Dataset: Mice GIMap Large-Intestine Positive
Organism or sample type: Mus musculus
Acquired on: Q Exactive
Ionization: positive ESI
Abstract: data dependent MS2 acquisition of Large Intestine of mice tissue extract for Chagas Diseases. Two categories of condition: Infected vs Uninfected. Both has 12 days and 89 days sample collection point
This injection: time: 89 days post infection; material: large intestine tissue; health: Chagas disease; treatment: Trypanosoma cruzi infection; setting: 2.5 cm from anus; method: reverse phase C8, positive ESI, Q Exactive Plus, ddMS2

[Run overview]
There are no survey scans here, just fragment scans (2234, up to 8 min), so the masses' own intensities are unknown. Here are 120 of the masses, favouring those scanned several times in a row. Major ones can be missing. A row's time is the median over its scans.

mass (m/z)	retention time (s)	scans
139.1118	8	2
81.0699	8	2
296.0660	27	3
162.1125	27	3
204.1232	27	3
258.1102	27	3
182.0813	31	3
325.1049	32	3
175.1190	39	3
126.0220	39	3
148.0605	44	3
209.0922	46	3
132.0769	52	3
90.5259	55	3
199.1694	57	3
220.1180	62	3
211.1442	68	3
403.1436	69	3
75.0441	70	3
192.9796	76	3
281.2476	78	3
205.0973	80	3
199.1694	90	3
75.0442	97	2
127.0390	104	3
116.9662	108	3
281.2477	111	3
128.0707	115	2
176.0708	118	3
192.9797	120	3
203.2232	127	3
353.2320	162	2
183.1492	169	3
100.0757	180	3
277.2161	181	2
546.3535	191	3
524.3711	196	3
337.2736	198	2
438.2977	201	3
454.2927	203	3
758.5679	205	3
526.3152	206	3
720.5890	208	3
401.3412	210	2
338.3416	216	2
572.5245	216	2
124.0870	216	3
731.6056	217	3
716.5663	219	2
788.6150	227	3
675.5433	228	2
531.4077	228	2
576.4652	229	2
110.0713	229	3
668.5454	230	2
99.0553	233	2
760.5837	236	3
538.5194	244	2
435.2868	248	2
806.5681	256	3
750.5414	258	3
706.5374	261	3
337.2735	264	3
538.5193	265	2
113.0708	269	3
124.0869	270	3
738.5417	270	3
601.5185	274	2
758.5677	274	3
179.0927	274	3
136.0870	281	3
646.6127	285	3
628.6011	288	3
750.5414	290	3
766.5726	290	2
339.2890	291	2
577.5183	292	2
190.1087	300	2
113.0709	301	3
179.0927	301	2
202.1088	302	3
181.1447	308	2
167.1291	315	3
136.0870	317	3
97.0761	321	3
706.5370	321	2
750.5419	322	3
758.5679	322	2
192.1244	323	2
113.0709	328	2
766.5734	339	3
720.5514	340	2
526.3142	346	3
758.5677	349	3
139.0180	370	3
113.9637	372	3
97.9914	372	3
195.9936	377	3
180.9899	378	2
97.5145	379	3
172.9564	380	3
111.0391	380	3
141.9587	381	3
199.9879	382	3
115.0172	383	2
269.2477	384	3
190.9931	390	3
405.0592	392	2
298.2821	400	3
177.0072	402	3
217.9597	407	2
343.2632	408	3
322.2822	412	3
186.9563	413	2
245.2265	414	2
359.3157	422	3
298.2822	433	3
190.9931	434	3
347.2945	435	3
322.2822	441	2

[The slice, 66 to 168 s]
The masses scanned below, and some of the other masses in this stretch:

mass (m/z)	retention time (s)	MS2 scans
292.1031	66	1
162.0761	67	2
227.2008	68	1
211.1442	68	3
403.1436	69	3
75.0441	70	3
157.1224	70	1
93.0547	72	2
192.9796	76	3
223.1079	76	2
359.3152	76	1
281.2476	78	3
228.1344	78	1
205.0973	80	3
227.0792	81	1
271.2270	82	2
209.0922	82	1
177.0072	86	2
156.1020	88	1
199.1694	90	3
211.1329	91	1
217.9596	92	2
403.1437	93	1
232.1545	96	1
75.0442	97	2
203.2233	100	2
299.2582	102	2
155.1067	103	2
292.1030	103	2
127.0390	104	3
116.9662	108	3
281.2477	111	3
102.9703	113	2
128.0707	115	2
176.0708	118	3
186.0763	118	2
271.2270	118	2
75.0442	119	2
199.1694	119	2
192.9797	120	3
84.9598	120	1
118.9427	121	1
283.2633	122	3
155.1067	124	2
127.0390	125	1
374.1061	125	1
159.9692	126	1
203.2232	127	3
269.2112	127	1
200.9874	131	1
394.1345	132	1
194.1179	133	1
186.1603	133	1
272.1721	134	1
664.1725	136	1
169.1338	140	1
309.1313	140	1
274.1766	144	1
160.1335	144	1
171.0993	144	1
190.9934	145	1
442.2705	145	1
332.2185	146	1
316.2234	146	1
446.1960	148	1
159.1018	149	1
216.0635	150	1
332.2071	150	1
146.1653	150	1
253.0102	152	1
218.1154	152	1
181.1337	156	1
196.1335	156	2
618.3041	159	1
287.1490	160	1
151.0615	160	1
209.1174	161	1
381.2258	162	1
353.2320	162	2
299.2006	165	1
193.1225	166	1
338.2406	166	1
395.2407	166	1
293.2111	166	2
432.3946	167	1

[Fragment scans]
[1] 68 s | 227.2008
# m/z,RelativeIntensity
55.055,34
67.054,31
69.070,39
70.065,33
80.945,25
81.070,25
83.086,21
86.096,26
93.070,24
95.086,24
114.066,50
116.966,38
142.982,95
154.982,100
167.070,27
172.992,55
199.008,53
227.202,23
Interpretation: Fragments with one fitting formula: 95.086 C7H11+, 83.086 C6H11+, 81.070 C6H9+, 69.070 C5H9+, 67.054 C5H7+, 55.055 C4H7+. No formula scored well. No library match.

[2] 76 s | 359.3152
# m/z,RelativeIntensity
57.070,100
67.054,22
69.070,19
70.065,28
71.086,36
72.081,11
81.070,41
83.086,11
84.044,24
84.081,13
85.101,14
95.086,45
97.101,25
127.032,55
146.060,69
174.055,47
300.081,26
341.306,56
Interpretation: Neutral losses: H2O to 341.306. Fragments with one fitting formula: 97.101 C7H13+, 95.086 C7H11+, 85.101 C6H13+, 84.081 C5H10N+, 84.044 C4H6NO+, 83.086 C6H11+, 81.070 C6H9+, 72.081 C4H10N+, 71.086 C5H11+, 70.065 C4H8N+, 69.070 C5H9+, 67.054 C5H7+, 57.070 C4H9+. No formula scored well. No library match.

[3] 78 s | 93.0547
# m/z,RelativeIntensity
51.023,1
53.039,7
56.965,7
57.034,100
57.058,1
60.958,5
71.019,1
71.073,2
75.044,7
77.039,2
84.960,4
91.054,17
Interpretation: [M+H]+ of C3H8O3; best candidate, uncertain: Glycerol, OCC(O)CO. Estimated probability 0.57. Class: Organooxygen compounds.
Annotated peaks: 57.034 = C3H5O+; 75.044 = C3H7O2+
Chance of each structure for C3H8O3 [M+H]+: Glycerol, OCC(O)CO: 0.57; not listed: 0.43

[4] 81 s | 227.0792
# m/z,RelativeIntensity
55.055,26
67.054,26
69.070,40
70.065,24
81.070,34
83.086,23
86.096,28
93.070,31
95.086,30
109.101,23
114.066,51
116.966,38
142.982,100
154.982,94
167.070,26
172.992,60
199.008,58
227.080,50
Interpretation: Best ion formula, uncertain: C11H12N2NaO2+. This spectrum alone may not be enough to confirm it.

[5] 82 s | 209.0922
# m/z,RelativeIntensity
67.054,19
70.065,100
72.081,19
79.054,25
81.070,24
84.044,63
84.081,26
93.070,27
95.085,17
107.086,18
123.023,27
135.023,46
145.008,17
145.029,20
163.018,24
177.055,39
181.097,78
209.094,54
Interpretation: Neutral losses: CO to 181.097. Fragments with one fitting formula: 107.086 C8H11+, 95.085 C7H11+, 93.070 C7H9+, 84.081 C5H10N+, 84.044 C4H6NO+, 81.070 C6H9+, 79.054 C6H7+, 72.081 C4H10N+, 70.065 C4H8N+, 67.054 C5H7+. Ranked ion formulas (unconfirmed): C10H13N2O3+, score 0.37. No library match.

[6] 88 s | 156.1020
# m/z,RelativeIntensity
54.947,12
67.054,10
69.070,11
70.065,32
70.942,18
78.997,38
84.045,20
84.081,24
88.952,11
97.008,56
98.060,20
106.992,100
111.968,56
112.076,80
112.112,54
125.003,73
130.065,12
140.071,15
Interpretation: Composition C8H14NO2+; not identified further. Some main peaks are unassigned, so the spectrum may be mixed.

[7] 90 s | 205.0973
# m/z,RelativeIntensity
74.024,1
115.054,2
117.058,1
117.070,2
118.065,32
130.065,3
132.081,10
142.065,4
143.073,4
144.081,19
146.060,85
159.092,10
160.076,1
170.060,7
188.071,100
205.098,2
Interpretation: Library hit: Tryptophan; C11H12N2O2; [M+H]+; NC(Cc1c[nH]c2ccccc12)C(=O)O. A positional isomer or stereoisomer could give the same spectrum. (Organoheterocyclic compounds > Indoles and derivatives).
Annotated peaks: 74.024 = C2H4NO2+; 115.054 = C9H7+; 117.070 = C9H9+; 118.065 = C8H8N+; 130.065 = C9H8N+ indolylmethyl (quinolinium); 132.081 = C9H10N+; 142.065 = C10H8N+; 144.081 = C10H10N+; 146.060 = C9H8NO+; 159.092 = C10H11N2+ tryptophan immonium; 160.076 = C10H10NO+; 170.060 = C11H8NO+; 188.071 = C11H10NO2+; 205.098 = precursor

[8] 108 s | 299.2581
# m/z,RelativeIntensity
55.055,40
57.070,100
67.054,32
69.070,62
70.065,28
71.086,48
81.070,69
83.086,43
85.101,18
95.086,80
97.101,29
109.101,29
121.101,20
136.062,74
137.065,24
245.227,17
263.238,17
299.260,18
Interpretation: Neutral losses: 2 H2O to 263.238, 3 H2O to 245.227. Fragments with one fitting formula: 109.101 C8H13+, 97.101 C7H13+, 95.086 C7H11+, 85.101 C6H13+, 83.086 C6H11+, 81.070 C6H9+, 71.086 C5H11+, 70.065 C4H8N+, 69.070 C5H9+, 67.054 C5H7+, 57.070 C4H9+, 55.055 C4H7+. No formula scored well. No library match.

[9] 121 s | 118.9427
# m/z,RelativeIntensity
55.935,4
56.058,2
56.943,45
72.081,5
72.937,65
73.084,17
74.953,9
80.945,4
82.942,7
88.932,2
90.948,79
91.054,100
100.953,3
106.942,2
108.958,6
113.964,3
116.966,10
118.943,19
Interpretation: Reads as inorganic or metal-containing ion. Estimated probability 0.80.

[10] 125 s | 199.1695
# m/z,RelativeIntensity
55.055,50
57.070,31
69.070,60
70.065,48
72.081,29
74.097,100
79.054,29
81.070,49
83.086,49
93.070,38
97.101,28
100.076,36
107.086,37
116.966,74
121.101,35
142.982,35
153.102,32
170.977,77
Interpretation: Fragments with one fitting formula: 97.101 C7H13+, 83.086 C6H11+, 81.070 C6H9+, 69.070 C5H9+, 57.070 C4H9+, 55.055 C4H7+. No formula scored well. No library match.

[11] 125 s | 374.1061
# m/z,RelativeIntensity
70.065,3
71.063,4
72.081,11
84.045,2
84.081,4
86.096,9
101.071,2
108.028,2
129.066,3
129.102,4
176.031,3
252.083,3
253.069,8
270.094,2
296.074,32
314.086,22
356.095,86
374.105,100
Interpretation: Likely formula C13H21NO10 ([M+Na]+, ion C13H21NNaO10+). Estimated probability 0.96. Class: Organooxygen compounds.
Annotated peaks: 72.081 = C4H10N+; 84.081 = C5H10N+; 86.096 = C5H12N+; 253.069 = C10H14NaO6+; 296.074 = C11H15NNaO7+; 314.086 = C13H16NO8+; 356.095 = C13H19NNaO9+; 374.105 = precursor
Chance of each structure for C13H21NO10 [M+Na]+: N-Acetyl-9-O-acetylneuraminic acid, CC(=O)NC1C(O)CC(O)(C(=O)O)OC1C(O)C(O)COC(C)=O: 0.21; CC(=O)NC1C(OC(C)=O)CC(O)(C(=O)O)OC1C(O)C(O)CO: 0.18; 7-O-Acetyl-N-acetylneuraminic acid, CC(=O)NC1C(O)CC(O)(C(=O)O)OC1C(OC(C)=O)C(O)CO: 0.11; CC(=O)N(C(C)=O)C1C(O)CC(O)(C(=O)O)OC1C(O)C(O)CO: 0.04; not listed: 0.46

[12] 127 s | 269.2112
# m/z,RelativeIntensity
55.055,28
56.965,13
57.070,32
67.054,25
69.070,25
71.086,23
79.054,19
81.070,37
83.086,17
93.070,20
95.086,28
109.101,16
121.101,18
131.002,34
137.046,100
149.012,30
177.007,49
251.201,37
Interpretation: Composition C16H29O3+; not identified further. Estimated probability 0.97.
Annotated peaks: 55.055 = C4H7+; 57.070 = C4H9+; 67.054 = C5H7+; 69.070 = C5H9+; 71.086 = C5H11+; 79.054 = C6H7+; 81.070 = C6H9+; 83.086 = C6H11+; 93.070 = C7H9+; 95.086 = C7H11+; 109.101 = C8H13+; 121.101 = C9H13+; 251.201 = C16H27O2+

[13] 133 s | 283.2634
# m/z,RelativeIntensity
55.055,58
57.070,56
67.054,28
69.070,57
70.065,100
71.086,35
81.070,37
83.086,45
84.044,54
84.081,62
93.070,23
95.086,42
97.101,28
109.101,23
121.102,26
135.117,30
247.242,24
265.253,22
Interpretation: Neutral losses: H2O to 265.253, 2 H2O to 247.242. Fragments with one fitting formula: 109.101 C8H13+, 97.101 C7H13+, 95.086 C7H11+, 83.086 C6H11+, 81.070 C6H9+, 71.086 C5H11+, 70.065 C4H8N+, 69.070 C5H9+, 67.054 C5H7+, 57.070 C4H9+, 55.055 C4H7+. No formula scored well. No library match.

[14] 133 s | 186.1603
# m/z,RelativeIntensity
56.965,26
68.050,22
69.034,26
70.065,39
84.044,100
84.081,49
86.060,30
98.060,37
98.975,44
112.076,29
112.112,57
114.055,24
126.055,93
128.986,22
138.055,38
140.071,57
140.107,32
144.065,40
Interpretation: Best ion formula, uncertain: C9H20N3O+. This ion alone may not settle the call.

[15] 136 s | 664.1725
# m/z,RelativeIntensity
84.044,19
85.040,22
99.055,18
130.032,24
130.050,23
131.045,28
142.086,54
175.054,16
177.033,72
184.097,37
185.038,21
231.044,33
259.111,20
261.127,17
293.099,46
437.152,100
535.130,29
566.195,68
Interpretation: Neutral losses: H3PO4 to 566.195, C5H7NO3 to 535.130. Fragments with one fitting formula: 142.086 C7H12NO2+, 130.050 C5H8NO3+, 99.055 C4H7N2O+, 85.040 C3H5N2O+, 84.044 C4H6NO+. No formula scored well. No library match.

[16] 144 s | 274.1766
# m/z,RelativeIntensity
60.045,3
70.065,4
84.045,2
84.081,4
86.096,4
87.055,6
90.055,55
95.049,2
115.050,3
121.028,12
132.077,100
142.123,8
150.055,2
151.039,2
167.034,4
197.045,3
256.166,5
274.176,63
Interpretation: Likely formula C12H23N3O4 ([M+H]+, ion C12H24N3O4+). This scan alone may not settle the call. Estimated probability 0.87.
Annotated peaks: 70.065 = C4H8N+; 86.096 = C5H12N+; 87.055 = C3H7N2O+; 90.055 = C3H8NO2+; 121.028 = C7H5O2+; 132.077 = C4H10N3O2+; 142.123 = C8H16NO+; 256.166 = C12H22N3O3+; 274.176 = precursor

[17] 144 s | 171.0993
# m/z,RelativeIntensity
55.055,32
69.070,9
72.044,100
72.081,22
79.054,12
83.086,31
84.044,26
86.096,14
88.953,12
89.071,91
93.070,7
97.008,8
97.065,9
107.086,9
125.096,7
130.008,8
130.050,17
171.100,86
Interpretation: Fragments with one fitting formula: 97.065 C6H9O+. No formula scored well. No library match.

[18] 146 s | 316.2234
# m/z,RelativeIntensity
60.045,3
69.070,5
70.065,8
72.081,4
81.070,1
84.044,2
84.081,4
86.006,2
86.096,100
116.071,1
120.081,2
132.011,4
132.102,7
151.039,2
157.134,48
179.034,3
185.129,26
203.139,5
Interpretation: [M+H]+ of C15H29N3O4; a weak lead is Ala-Leu-Ile, CCC(C)C(NC(=O)C(CC(C)C)NC(=O)C(C)N)C(=O)O or something close to it. Estimated probability 0.51.
Annotated peaks: 69.070 = C5H9+; 70.065 = C4H8N+; 72.081 = C4H10N+; 86.096 = C5H12N+; 132.102 = C6H14NO2+; 157.134 = C8H17N2O+; 185.129 = C9H17N2O2+; 203.139 = C9H19N2O3+

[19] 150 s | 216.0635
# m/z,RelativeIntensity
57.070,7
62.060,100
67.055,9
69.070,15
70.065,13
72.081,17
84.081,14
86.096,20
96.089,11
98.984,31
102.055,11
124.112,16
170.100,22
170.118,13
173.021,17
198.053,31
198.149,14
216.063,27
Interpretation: [M+H]+ of C5H14NO6P; best candidate, uncertain: glycerol-3-phosphoethanolamine, NCCOP(=O)(O)OCC(O)CO. This spectrum alone may not be enough to confirm it. Estimated probability 0.60.
Annotated peaks: 57.070 = C4H9+; 62.060 = C2H8NO+; 67.055 = C5H7+; 69.070 = C5H9+; 70.065 = C4H8N+; 72.081 = C4H10N+; 84.081 = C5H10N+; 86.096 = C5H12N+; 98.984 = H4O4P+; 102.055 = C4H8NO2+; 173.021 = C3H10O6P+; 198.053 = C5H13NO5P+; 216.063 = precursor
Chance of each structure for C5H14NO6P [M+H]+: glycerol-3-phosphoethanolamine, NCCOP(=O)(O)OCC(O)CO: 0.60; not listed: 0.40

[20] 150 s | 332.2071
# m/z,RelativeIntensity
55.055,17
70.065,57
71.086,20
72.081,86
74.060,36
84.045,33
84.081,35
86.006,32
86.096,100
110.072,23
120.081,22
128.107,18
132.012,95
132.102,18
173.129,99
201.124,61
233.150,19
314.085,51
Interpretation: Likely formula C16H29NO6 ([M+H]+, ion C16H30NO6+). This scan alone may not settle the call. Estimated probability 0.76.
Annotated peaks: 55.055 = C4H7+; 70.065 = C4H8N+; 71.086 = C5H11+; 72.081 = C4H10N+; 74.060 = C3H8NO+; 84.045 = C4H6NO+; 84.081 = C5H10N+; 86.096 = C5H12N+; 120.081 = C8H10N+; 128.107 = C7H14NO+; 132.102 = C6H14NO2+
Chance of each structure for C16H29NO6 [M+H]+: 3-hydroxyundecanoyl glutamic acid, CCCCCCCCC(O)CC(=O)NC(CCC(=O)O)C(=O)O (in silico): 0.12; not listed: 0.88

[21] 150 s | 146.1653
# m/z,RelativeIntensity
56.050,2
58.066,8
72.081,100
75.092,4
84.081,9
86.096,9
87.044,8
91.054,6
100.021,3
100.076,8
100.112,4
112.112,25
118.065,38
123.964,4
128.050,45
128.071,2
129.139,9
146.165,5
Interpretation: [M+H]+ of C7H19N3; probably spermidine, NCCCCNCCCN or a near isomer.

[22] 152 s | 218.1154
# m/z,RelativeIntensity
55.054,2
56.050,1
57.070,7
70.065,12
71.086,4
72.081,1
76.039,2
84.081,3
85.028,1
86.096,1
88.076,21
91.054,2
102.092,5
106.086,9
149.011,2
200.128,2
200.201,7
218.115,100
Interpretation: Best ion formula, uncertain: C11H17NNaO2+. This ion alone may not settle the call. Estimated probability 0.84.
Annotated peaks: 55.054 = C4H7+; 56.050 = C3H6N+; 57.070 = C4H9+; 70.065 = C4H8N+; 71.086 = C5H11+; 72.081 = C4H10N+; 76.039 = C2H6NO2+; 84.081 = C5H10N+; 85.028 = C4H5O2+; 86.096 = C5H12N+; 88.076 = C4H10NO+; 91.054 = C7H7+; 102.092 = C5H12NO+; 106.086 = C4H12NO2+; 218.115 = precursor

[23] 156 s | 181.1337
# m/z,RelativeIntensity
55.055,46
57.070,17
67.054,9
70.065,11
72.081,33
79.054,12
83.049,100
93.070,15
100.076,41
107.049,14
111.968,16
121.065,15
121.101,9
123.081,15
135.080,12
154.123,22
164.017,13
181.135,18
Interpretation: Likely formula C10H16N2O ([M+H]+, ion C10H17N2O+). Estimated probability 0.88.
Annotated peaks: 55.055 = C4H7+; 57.070 = C4H9+; 67.054 = C5H7+; 70.065 = C4H8N+; 72.081 = C4H10N+; 79.054 = C6H7+; 83.049 = C5H7O+; 93.070 = C7H9+; 100.076 = C5H10NO+; 107.049 = C7H7O+; 121.065 = C8H9O+; 121.101 = C9H13+; 123.081 = C8H11O+; 135.080 = C9H11O+; 154.123 = C9H16NO+; 181.135 = precursor

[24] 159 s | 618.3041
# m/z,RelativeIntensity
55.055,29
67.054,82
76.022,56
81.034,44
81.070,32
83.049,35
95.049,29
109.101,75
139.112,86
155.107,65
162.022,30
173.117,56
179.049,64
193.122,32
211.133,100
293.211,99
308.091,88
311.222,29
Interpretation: Fragments with one fitting formula: 173.117 C9H17O3+, 155.107 C9H15O2+, 139.112 C9H15O+, 109.101 C8H13+, 95.049 C6H7O+, 83.049 C5H7O+, 81.070 C6H9+, 81.034 C5H5O+, 67.054 C5H7+, 55.055 C4H7+. No formula scored well. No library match.

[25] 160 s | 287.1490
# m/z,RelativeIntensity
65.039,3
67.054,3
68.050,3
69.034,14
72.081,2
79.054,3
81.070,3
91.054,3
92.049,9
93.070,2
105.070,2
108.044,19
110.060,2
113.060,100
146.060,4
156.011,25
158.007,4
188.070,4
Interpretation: Likely formula C14H22O6 ([M+H]+, ion C14H23O6+). Estimated probability 0.85.
Annotated peaks: 69.034 = C4H5O+; 113.060 = C6H9O2+
Chance of each structure for C14H22O6 [M+H]+: C=C(C)C(=O)OCCOCCOCCOC(=O)C(=C)C: 0.36; C=C(C)C(=O)OC(C)OCCOC(C)OC(=O)C(=C)C: 0.07; not listed: 0.57

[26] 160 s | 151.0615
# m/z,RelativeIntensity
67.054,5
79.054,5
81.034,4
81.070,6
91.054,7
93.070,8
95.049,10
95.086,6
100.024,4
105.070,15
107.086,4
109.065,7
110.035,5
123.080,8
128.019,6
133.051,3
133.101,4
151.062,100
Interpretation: Composition C6H7N4O+; not identified further.

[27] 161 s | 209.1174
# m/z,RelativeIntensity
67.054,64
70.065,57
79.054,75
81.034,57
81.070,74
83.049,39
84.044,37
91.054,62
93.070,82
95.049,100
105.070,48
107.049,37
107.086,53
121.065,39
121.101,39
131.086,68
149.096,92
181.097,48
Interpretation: Neutral losses: C2H4O2 to 149.096. Fragments with one fitting formula: 149.096 C10H13O+, 131.086 C10H11+, 121.101 C9H13+, 121.065 C8H9O+, 107.086 C8H11+, 107.049 C7H7O+, 105.070 C8H9+, 95.049 C6H7O+, 93.070 C7H9+, 91.054 C7H7+, 83.049 C5H7O+, 81.070 C6H9+, 81.034 C5H5O+, 79.054 C6H7+, 70.065 C4H8N+, 67.054 C5H7+. No formula scored well. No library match.

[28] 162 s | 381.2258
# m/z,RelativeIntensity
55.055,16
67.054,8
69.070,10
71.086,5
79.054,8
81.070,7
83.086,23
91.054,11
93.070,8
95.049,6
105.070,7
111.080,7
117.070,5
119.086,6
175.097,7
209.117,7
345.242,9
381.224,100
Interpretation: Fragments with one fitting formula: 119.086 C9H11+, 117.070 C9H9+, 111.080 C7H11O+, 105.070 C8H9+, 95.049 C6H7O+, 93.070 C7H9+, 91.054 C7H7+, 83.086 C6H11+, 81.070 C6H9+, 79.054 C6H7+, 71.086 C5H11+, 69.070 C5H9+, 67.054 C5H7+, 55.055 C4H7+. No formula scored well. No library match.

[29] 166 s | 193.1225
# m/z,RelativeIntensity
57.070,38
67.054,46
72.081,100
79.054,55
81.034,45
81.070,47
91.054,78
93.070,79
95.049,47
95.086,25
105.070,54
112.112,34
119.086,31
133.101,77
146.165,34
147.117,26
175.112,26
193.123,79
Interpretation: Neutral losses: H2O to 175.112, CH2O2 to 147.117, C2H4O2 to 133.101. Fragments with one fitting formula: 147.117 C11H15+, 133.101 C10H13+, 119.086 C9H11+, 112.112 C7H14N+, 105.070 C8H9+, 95.086 C7H11+, 95.049 C6H7O+, 93.070 C7H9+, 91.054 C7H7+, 81.070 C6H9+, 81.034 C5H5O+, 79.054 C6H7+, 72.081 C4H10N+, 67.054 C5H7+, 57.070 C4H9+. No formula scored well. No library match.

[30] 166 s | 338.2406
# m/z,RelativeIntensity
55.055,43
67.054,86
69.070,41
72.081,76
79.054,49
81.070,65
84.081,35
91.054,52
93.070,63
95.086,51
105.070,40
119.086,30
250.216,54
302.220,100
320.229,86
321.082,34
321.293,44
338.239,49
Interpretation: Neutral losses: 2 H2O to 302.220. Fragments with one fitting formula: 119.086 C9H11+, 105.070 C8H9+, 95.086 C7H11+, 93.070 C7H9+, 91.054 C7H7+, 84.081 C5H10N+, 81.070 C6H9+, 79.054 C6H7+, 72.081 C4H10N+, 69.070 C5H9+, 67.054 C5H7+, 55.055 C4H7+. No formula scored well. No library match.

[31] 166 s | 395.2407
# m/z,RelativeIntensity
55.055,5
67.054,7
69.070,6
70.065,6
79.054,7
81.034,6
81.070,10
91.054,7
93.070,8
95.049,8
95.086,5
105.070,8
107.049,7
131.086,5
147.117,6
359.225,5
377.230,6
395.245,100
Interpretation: Neutral losses: H2O to 377.230. Fragments with one fitting formula: 147.117 C11H15+, 131.086 C10H11+, 107.049 C7H7O+, 105.070 C8H9+, 95.086 C7H11+, 95.049 C6H7O+, 93.070 C7H9+, 91.054 C7H7+, 81.070 C6H9+, 81.034 C5H5O+, 79.054 C6H7+, 70.065 C4H8N+, 69.070 C5H9+, 67.054 C5H7+, 55.055 C4H7+. No formula scored well. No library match.

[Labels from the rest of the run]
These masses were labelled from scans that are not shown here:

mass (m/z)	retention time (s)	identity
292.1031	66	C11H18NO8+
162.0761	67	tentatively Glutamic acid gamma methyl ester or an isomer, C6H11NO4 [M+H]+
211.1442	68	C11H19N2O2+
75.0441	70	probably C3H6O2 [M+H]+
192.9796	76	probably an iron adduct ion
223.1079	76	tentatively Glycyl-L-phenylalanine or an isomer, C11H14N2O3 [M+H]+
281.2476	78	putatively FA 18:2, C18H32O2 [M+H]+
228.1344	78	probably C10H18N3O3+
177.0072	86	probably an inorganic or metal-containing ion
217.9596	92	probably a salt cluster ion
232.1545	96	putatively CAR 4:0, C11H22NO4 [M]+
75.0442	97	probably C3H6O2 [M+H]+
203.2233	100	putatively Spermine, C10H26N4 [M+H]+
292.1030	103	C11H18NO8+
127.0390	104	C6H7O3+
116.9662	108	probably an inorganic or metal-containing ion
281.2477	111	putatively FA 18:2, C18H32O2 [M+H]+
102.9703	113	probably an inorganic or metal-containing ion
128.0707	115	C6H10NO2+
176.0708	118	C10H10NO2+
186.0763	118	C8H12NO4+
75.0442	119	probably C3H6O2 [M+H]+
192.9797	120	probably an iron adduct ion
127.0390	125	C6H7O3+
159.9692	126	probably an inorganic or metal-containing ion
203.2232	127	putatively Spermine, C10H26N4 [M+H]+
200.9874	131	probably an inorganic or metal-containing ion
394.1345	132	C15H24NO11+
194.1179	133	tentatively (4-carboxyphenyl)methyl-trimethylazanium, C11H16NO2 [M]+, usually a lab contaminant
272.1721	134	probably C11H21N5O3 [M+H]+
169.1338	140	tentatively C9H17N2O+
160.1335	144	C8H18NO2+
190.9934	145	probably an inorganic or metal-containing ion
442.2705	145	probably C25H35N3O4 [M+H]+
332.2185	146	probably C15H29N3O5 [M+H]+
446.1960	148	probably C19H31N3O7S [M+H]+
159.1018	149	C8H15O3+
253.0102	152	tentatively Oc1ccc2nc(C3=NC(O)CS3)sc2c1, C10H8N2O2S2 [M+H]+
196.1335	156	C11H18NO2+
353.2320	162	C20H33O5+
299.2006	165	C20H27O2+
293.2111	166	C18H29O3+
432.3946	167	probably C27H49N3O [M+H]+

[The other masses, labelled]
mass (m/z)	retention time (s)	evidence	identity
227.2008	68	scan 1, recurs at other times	unknown (perhaps background, or a peak's tail)
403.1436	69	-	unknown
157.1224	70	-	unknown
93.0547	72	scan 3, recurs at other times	tentatively Glycerol, C3H8O3 [M+H]+ (perhaps background, or a peak's tail)
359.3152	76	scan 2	unknown
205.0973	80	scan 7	putatively Tryptophan, C11H12N2O2 [M+H]+
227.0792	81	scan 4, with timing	probably [M+Na]+ of the molecule that gives 205.0973 (putatively Tryptophan)
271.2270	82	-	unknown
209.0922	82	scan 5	unknown
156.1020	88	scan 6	probably C8H14NO2+ (the spectrum may be mixed)
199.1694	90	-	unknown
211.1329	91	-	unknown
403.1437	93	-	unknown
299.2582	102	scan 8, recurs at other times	unknown (perhaps background, or a peak's tail)
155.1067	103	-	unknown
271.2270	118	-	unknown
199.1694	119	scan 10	unknown
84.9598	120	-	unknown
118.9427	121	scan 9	probably an inorganic or metal-containing ion
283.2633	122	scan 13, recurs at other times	unknown (perhaps background, or a peak's tail)
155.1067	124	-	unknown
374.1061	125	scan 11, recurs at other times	probably C13H21NO10 [M+Na]+ (perhaps background, or a peak's tail)
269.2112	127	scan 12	C16H29O3+
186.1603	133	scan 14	tentatively C9H20N3O+
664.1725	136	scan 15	unknown
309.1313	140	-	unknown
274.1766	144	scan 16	probably C12H23N3O4 [M+H]+
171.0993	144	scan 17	unknown
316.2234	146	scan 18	tentatively Ala-Leu-Ile or an isomer, C15H29N3O4 [M+H]+
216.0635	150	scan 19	tentatively glycerol-3-phosphoethanolamine, C5H14NO6P [M+H]+
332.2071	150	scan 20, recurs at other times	probably C16H29NO6 [M+H]+ (perhaps background, or a peak's tail)
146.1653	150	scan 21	likely spermidine or an isomer, C7H19N3 [M+H]+
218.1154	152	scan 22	tentatively C11H17NNaO2+
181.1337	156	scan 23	probably C10H16N2O [M+H]+
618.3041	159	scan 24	unknown
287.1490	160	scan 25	probably C14H22O6 [M+H]+
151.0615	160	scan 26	probably C6H7N4O+
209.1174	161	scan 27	unknown
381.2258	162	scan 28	unknown
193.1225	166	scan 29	unknown
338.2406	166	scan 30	unknown
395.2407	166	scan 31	unknown

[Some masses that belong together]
- At 80 s, 2 masses probably come from one molecule, putatively Tryptophan (C11H12N2O2): 205.0973 [M+H]+ and 227.0792 [M+Na]+.